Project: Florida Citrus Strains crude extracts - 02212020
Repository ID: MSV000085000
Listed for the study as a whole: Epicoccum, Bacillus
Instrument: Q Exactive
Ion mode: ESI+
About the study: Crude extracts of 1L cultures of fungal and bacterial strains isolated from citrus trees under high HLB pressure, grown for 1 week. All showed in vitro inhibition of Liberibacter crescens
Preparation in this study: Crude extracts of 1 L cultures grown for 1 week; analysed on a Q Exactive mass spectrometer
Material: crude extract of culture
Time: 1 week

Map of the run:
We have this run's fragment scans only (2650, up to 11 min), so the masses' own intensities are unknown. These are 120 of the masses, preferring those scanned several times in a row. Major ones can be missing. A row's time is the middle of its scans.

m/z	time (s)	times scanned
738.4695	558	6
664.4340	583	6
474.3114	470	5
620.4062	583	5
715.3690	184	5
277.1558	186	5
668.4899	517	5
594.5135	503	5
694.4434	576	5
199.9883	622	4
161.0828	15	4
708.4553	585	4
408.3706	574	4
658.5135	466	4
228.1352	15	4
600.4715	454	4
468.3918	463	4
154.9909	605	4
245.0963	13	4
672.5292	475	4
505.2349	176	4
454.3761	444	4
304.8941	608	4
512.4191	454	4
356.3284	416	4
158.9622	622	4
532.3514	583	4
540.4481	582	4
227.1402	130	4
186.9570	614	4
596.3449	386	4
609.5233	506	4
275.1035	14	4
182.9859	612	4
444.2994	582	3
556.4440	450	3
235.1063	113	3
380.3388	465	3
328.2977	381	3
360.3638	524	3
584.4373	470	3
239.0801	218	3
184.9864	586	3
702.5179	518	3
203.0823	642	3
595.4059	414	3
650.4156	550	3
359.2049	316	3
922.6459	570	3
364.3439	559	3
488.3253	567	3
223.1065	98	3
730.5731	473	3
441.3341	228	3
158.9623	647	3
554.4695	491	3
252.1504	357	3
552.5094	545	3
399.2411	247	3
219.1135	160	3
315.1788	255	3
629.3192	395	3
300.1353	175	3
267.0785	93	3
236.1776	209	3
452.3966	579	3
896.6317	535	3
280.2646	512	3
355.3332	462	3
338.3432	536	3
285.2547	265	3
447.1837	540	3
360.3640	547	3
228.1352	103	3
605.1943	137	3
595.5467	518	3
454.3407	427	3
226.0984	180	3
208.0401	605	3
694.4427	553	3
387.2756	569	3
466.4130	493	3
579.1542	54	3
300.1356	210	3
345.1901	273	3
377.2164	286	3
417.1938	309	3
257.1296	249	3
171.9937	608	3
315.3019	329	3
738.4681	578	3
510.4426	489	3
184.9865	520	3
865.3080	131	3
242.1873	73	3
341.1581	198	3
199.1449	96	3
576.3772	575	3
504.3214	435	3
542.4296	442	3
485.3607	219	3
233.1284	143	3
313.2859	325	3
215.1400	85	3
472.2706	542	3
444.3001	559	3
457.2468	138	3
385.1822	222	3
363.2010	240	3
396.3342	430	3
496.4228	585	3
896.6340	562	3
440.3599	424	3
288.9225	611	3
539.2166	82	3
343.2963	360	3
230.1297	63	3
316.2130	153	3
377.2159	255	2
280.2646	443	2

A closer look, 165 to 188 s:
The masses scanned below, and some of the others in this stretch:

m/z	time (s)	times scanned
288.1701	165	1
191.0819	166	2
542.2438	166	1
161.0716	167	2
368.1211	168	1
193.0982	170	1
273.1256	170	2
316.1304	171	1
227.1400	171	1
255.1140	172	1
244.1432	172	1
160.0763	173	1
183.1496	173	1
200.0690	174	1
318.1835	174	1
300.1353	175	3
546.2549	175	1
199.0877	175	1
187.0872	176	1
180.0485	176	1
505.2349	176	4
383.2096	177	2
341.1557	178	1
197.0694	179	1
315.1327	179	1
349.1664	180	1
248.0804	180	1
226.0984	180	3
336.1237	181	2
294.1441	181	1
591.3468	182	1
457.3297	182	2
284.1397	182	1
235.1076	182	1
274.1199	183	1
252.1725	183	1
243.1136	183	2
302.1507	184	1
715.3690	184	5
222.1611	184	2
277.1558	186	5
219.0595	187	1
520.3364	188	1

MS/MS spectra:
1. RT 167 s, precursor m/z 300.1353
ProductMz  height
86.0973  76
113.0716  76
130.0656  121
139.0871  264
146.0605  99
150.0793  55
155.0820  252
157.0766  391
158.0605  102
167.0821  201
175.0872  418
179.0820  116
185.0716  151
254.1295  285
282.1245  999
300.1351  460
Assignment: [M+H]+ of C16H17N3O3; a weak lead is O=C1C2CC3(O)c4ccccc4NC3N2C(=O)C2CCCN12 or something close to it. (p = 0.52).
Peaks:
  86.0973 C5H12N+
  113.0716 C5H9N2O+
  130.0656 C9H8N+
  139.0871 C7H11N2O+
  146.0605 C9H8NO+
  155.0820 C7H11N2O2+
  157.0766 C10H9N2+
  158.0605 C10H8NO+
  167.0821 C8H11N2O2+
  175.0872 C10H11N2O+
  179.0820 C9H11N2O2+
  185.0716 C11H9N2O+
  254.1295 C15H16N3O+ loss of CH2O2
  282.1245 C16H16N3O2+ loss of H2O
  300.1351 C16H18N3O3+ precursor

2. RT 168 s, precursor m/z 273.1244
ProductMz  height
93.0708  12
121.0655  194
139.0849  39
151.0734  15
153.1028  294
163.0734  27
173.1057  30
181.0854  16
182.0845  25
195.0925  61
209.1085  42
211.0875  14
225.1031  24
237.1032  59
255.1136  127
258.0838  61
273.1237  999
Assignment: Likely formula C15H16N2O3 ([M+H]+, ion C15H17N2O3+). (p = 0.90).
Peaks:
  93.0708 C7H9+
  121.0655 C8H9O+
  153.1028 C8H13N2O+
  195.0925 C13H11N2+ loss of C2H6O3
  209.1085 C14H13N2+ loss of CH2O2 + H2O
  211.0875 C13H11N2O+ loss of C2H6O2
  225.1031 C14H13N2O+ loss of CH4O2
  237.1032 C15H13N2O+ loss of 2 H2O
  255.1136 C15H15N2O2+ loss of H2O
  273.1237 C15H17N2O3+ precursor
Ranked candidates for C15H16N2O3 [M+H]+:
  4-(9H-Pyrido[3,4-b]indol-1-yl)-1,2,4-butanetriol, OCC(O)CC(O)c1nccc2c1[nH]c1ccccc12 (37%)
  none of these (63%)

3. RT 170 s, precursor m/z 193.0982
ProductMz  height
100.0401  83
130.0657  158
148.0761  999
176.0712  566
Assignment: Likely formula C10H12N2O2 ([M+H]+, ion C10H13N2O2+). (p = 0.76).
Peaks:
  100.0401 C4H6NO2+ loss of C6H7N
  130.0657 C9H8N+ loss of CH5NO2
  148.0761 C9H10NO+ loss of CH3NO
  176.0712 C10H10NO2+ loss of NH3

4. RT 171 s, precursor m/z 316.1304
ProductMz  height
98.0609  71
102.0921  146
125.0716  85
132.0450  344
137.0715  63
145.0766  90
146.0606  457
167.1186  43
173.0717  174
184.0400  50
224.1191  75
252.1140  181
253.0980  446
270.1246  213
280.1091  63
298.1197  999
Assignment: Likely formula C16H17N3O4 ([M+H]+, ion C16H18N3O4+). (p = 0.98).
Peaks:
  98.0609 C5H8NO+
  102.0921 C5H12NO+
  125.0716 C6H9N2O+
  132.0450 C8H6NO+
  137.0715 C7H9N2O+
  145.0766 C9H9N2+
  146.0606 C9H8NO+
  173.0717 C10H9N2O+
  184.0400 C11H6NO2+
  224.1191 C14H14N3+ loss of C2H4O4
  252.1140 C15H14N3O+ loss of CH2O2 + H2O
  253.0980 C15H13N2O2+ loss of CH5NO2
  270.1246 C15H16N3O2+ loss of CH2O2
  280.1091 C16H14N3O2+ loss of 2 H2O
  298.1197 C16H16N3O3+ loss of H2O
Ranked candidates for C16H17N3O4 [M+H]+:
  Asperochramide D, O=C1NC(CC2(O)C(=O)Nc3ccccc32)C(=O)N2CCCC12 (34%)
  O=C1C2CC3(O)c4cccc(O)c4NC3N2C(=O)C2CCCN12 (in silico) (3%)
  none of these (63%)

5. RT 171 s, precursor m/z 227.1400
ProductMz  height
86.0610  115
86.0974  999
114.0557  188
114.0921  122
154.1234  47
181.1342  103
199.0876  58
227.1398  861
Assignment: Likely formula C11H18N2O3 ([M+H]+, ion C11H19N2O3+). (p = 0.98).
Peaks:
  86.0610 C4H8NO+
  86.0974 C5H12N+
  114.0557 C5H8NO2+
  114.0921 C6H12NO+
  154.1234 C9H16NO+ loss of C2H3NO2
  181.1342 C10H17N2O+ loss of CH2O2
  227.1398 C11H19N2O3+ precursor
Ranked candidates for C11H18N2O3 [M+H]+:
  CC(C)CC1NC(=O)C2C(O)CCN2C1=O (7%)
  cyclo(L-Leu-L-4-Hyp), CC(C)CC1NC(=O)C2CC(O)CN2C1=O (6%)
  CC(C)CC1N=C(O)C2CCC(O)N2C1=O (4%)
  none of these (83%)

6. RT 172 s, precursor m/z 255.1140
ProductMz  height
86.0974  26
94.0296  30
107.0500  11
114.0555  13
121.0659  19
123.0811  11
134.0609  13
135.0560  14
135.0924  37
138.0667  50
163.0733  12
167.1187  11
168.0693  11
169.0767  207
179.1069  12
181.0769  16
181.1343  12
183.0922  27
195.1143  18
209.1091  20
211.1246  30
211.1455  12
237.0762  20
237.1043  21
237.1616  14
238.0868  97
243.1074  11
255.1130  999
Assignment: The ion is C15H15N2O2+. (p = 0.91).
Peaks:
  94.0296 C5H4NO+
  107.0500 C7H7O+
  114.0555 C5H8NO2+
  121.0659 C8H9O+
  123.0811 C8H11O+
  134.0609 C8H8NO+
  135.0560 C7H7N2O+
  135.0924 C8H11N2+
  169.0767 C11H9N2+ loss of C4H6O2
  181.0769 C12H9N2+ loss of C3H6O2
  183.0922 C12H11N2+ loss of C3H4O2
  209.1091 C14H13N2+ loss of CH2O2
  211.1246 C14H15N2+ loss of CO2
  237.1043 C15H13N2O+ loss of H2O
  238.0868 C15H12NO2+ loss of NH3
  255.1130 C15H15N2O2+ precursor

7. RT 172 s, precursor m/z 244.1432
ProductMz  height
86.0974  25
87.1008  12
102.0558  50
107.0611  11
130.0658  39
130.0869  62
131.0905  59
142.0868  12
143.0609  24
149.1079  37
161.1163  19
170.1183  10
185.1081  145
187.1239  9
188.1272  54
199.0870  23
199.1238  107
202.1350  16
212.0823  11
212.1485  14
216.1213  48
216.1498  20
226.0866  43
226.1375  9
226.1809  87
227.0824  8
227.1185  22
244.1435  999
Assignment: Best ion formula, uncertain: C12H19N3NaO+. This ion alone may not settle the call.

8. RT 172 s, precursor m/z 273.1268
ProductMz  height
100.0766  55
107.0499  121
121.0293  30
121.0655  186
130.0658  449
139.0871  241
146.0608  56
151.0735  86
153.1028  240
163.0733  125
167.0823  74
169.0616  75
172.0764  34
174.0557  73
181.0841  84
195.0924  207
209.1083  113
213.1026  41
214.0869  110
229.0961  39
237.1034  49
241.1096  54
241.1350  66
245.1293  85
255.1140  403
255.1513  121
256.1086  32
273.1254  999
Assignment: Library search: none. No formula scored well. Low-mass fragments fit 169.0616 C7H9N2O3+, 167.0823 C8H11N2O2+, 153.1028 C8H13N2O+, 139.0871 C7H11N2O+, 121.0655 C8H9O+, 107.0499 C7H7O+, 100.0766 C5H10NO+.

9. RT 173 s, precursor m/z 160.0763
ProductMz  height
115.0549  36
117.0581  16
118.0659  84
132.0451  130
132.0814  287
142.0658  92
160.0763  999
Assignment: The ion is C10H10NO+. (p = 1.00).
Peaks:
  115.0549 C9H7+ loss of CH3NO
  118.0659 C8H8N+ loss of C2H2O
  132.0451 C8H6NO+ loss of C2H4
  132.0814 C9H10N+ loss of CO
  142.0658 C10H8N+ loss of H2O
  160.0763 C10H10NO+ precursor

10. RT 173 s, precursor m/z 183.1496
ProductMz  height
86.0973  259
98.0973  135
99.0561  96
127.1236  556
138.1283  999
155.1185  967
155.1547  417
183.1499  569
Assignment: The ion is C10H19N2O+. (p = 0.98).
Peaks:
  86.0973 C5H12N+ loss of C5H7NO
  98.0973 C6H12N+ loss of C4H7NO
  99.0561 C4H7N2O+ loss of C6H12
  127.1236 C7H15N2+ loss of C3H4O
  138.1283 C9H16N+ loss of CH3NO
  155.1185 C8H15N2O+ loss of C2H4
  155.1547 C9H19N2+ loss of CO
  183.1499 C10H19N2O+ precursor

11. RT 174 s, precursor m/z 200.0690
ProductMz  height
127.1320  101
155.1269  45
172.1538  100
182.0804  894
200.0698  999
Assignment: The ion is C10H11NNaO2+. This ion alone may not settle the call.

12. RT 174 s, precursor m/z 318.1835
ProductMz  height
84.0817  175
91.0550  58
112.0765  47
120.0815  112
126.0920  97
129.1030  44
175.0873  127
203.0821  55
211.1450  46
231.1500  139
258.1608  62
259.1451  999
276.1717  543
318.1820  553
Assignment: Likely formula C17H23N3O3 ([M+H]+, ion C17H24N3O3+). (p = 0.95).
Peaks:
  84.0817 C5H10N+
  91.0550 C7H7+
  112.0765 C6H10NO+
  120.0815 C8H10N+
  126.0920 C7H12NO+
  129.1030 C6H13N2O+
  175.0873 C10H11N2O+
  203.0821 C11H11N2O2+
  211.1450 C11H19N2O2+
  231.1500 C14H19N2O+ loss of C3H5NO2
  258.1608 C15H20N3O+ loss of C2H4O2
  259.1451 C15H19N2O2+ loss of C2H5NO
  276.1717 C15H22N3O2+ loss of C2H2O
  318.1820 C17H24N3O3+ precursor
Ranked candidates for C17H23N3O3 [M+H]+:
  CC(=O)NCCCCC1NC(=O)C(Cc2ccccc2)NC1=O (in silico) (17%)
  none of these (83%)

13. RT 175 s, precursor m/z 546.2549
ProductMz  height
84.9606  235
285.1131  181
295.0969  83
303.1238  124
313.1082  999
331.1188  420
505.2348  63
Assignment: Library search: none. Formula candidates: C29H40NO7S+, score 0.13.

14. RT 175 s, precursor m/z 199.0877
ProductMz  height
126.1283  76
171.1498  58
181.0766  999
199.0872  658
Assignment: The ion is C12H11N2O+. (p = 1.00).
Peaks:
  181.0766 C12H9N2+ loss of H2O
  199.0872 C12H11N2O+ precursor

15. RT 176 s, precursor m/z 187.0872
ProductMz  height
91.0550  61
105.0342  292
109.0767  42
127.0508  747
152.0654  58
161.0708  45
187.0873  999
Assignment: The ion is C11H11N2O+.

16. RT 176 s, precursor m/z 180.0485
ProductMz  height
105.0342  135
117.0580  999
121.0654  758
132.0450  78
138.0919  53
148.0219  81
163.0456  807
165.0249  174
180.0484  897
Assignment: Likely formula C9H9NOS ([M+H]+, ion C9H10NOS+). (p = 0.99). Class: Indoles and derivatives.
Peaks:
  105.0342 C7H5O+ loss of C2H5NS
  117.0580 C8H7N+•
  121.0654 C8H9O+ loss of CHNS
  132.0450 C8H6NO+ loss of CH4S
  148.0219 C8H6NS+ loss of CH4O
  163.0456 C9H9NS+•
  165.0249 C8H7NOS+•
  180.0484 C9H10NOS+ precursor
Ranked candidates for C9H9NOS [M+H]+:
  3-methylsulfinyl-1H-indole, CS(=O)c1c[nH]c2ccccc12 (21%)
  none of these (79%)

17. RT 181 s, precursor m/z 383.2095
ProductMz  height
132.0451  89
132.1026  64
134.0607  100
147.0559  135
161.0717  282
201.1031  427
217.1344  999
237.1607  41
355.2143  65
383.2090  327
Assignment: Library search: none. Formula candidates: C21H27N4O3+, score 0.69. Top candidate: [M+H]+ of C21H26N4O3. Under C21H27N4O3+: assigned ions: 355.2143 C20H27N4O2+, 237.1607 C13H21N2O2+, 217.1344 C13H17N2O+, 201.1031 C12H13N2O+, 161.0717 C9H9N2O+, 147.0559 C8H7N2O+, 134.0607 C8H8NO+, 132.1026 C6H14NO2+, 132.0451 C8H6NO+.

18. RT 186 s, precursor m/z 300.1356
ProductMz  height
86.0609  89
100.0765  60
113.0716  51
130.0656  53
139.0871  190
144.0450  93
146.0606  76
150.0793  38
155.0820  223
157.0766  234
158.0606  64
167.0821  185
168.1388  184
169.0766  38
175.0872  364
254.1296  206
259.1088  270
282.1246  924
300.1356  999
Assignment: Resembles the [M+H]+ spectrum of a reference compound (CC(C)CC1NC(=O)C2CC3(O)c4ccccc4NC3N2C1=O, m/z 316.1656); the precursor differs by -CH4. (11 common, 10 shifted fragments) That gives C16H17N3O3 ([M+H]+). The scaffold is a hypothesis.
Peaks:
  130.0656 C9H8N+
  139.0871 C7H11N2O+
  144.0450 C9H6NO+
  146.0606 C9H8NO+
  155.0820 C7H11N2O2+
  157.0766 C10H9N2+
  158.0606 C10H8NO+
  167.0821 C8H11N2O2+
  169.0766 C11H9N2+
  175.0872 C10H11N2O+
  254.1296 C15H16N3O+ loss of CH2O2
  282.1246 C16H16N3O2+ loss of H2O
  300.1356 C16H18N3O3+ precursor

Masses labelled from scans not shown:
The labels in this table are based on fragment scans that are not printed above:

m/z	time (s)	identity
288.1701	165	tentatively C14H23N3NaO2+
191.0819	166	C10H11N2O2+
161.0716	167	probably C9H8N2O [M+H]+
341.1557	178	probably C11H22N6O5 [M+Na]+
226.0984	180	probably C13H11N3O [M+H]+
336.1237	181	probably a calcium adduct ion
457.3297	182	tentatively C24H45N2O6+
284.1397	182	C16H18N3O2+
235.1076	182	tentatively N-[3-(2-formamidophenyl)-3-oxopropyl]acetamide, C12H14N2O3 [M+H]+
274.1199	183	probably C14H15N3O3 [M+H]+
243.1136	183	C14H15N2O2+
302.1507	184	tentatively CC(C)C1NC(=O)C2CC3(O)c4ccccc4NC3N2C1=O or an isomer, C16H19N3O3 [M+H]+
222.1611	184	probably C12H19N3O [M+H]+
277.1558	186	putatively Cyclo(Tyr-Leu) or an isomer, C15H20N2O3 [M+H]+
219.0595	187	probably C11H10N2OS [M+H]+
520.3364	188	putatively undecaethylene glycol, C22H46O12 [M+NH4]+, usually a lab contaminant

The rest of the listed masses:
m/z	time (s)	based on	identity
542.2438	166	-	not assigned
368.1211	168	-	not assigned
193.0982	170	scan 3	probably C10H12N2O2 [M+H]+
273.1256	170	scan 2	probably C15H16N2O3 [M+H]+
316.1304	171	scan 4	probably C16H17N3O4 [M+H]+
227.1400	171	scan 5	probably C11H18N2O3 [M+H]+
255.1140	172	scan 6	C15H15N2O2+
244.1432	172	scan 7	tentatively C12H19N3NaO+
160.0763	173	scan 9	C10H10NO+
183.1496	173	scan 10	C10H19N2O+
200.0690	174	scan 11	probably C10H11NNaO2+
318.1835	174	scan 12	probably C17H23N3O3 [M+H]+
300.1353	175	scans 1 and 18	tentatively O=C1C2CC3(O)c4ccccc4NC3N2C(=O)C2CCCN12 or an isomer, C16H17N3O3 [M+H]+
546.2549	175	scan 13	not assigned
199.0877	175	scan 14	C12H11N2O+
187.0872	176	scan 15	probably C11H11N2O+
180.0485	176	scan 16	probably C9H9NOS [M+H]+
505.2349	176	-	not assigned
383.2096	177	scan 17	not assigned
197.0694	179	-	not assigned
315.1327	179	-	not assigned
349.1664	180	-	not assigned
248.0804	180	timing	probably [M+Na]+ of the molecule that gives 226.0984 (C13H11N3O)
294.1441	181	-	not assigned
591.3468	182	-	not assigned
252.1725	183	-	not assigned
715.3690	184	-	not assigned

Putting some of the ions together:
- At 180 s, 2 masses probably come from one molecule, C13H11N3O: 226.0984 [M+H]+ and 248.0804 [M+Na]+.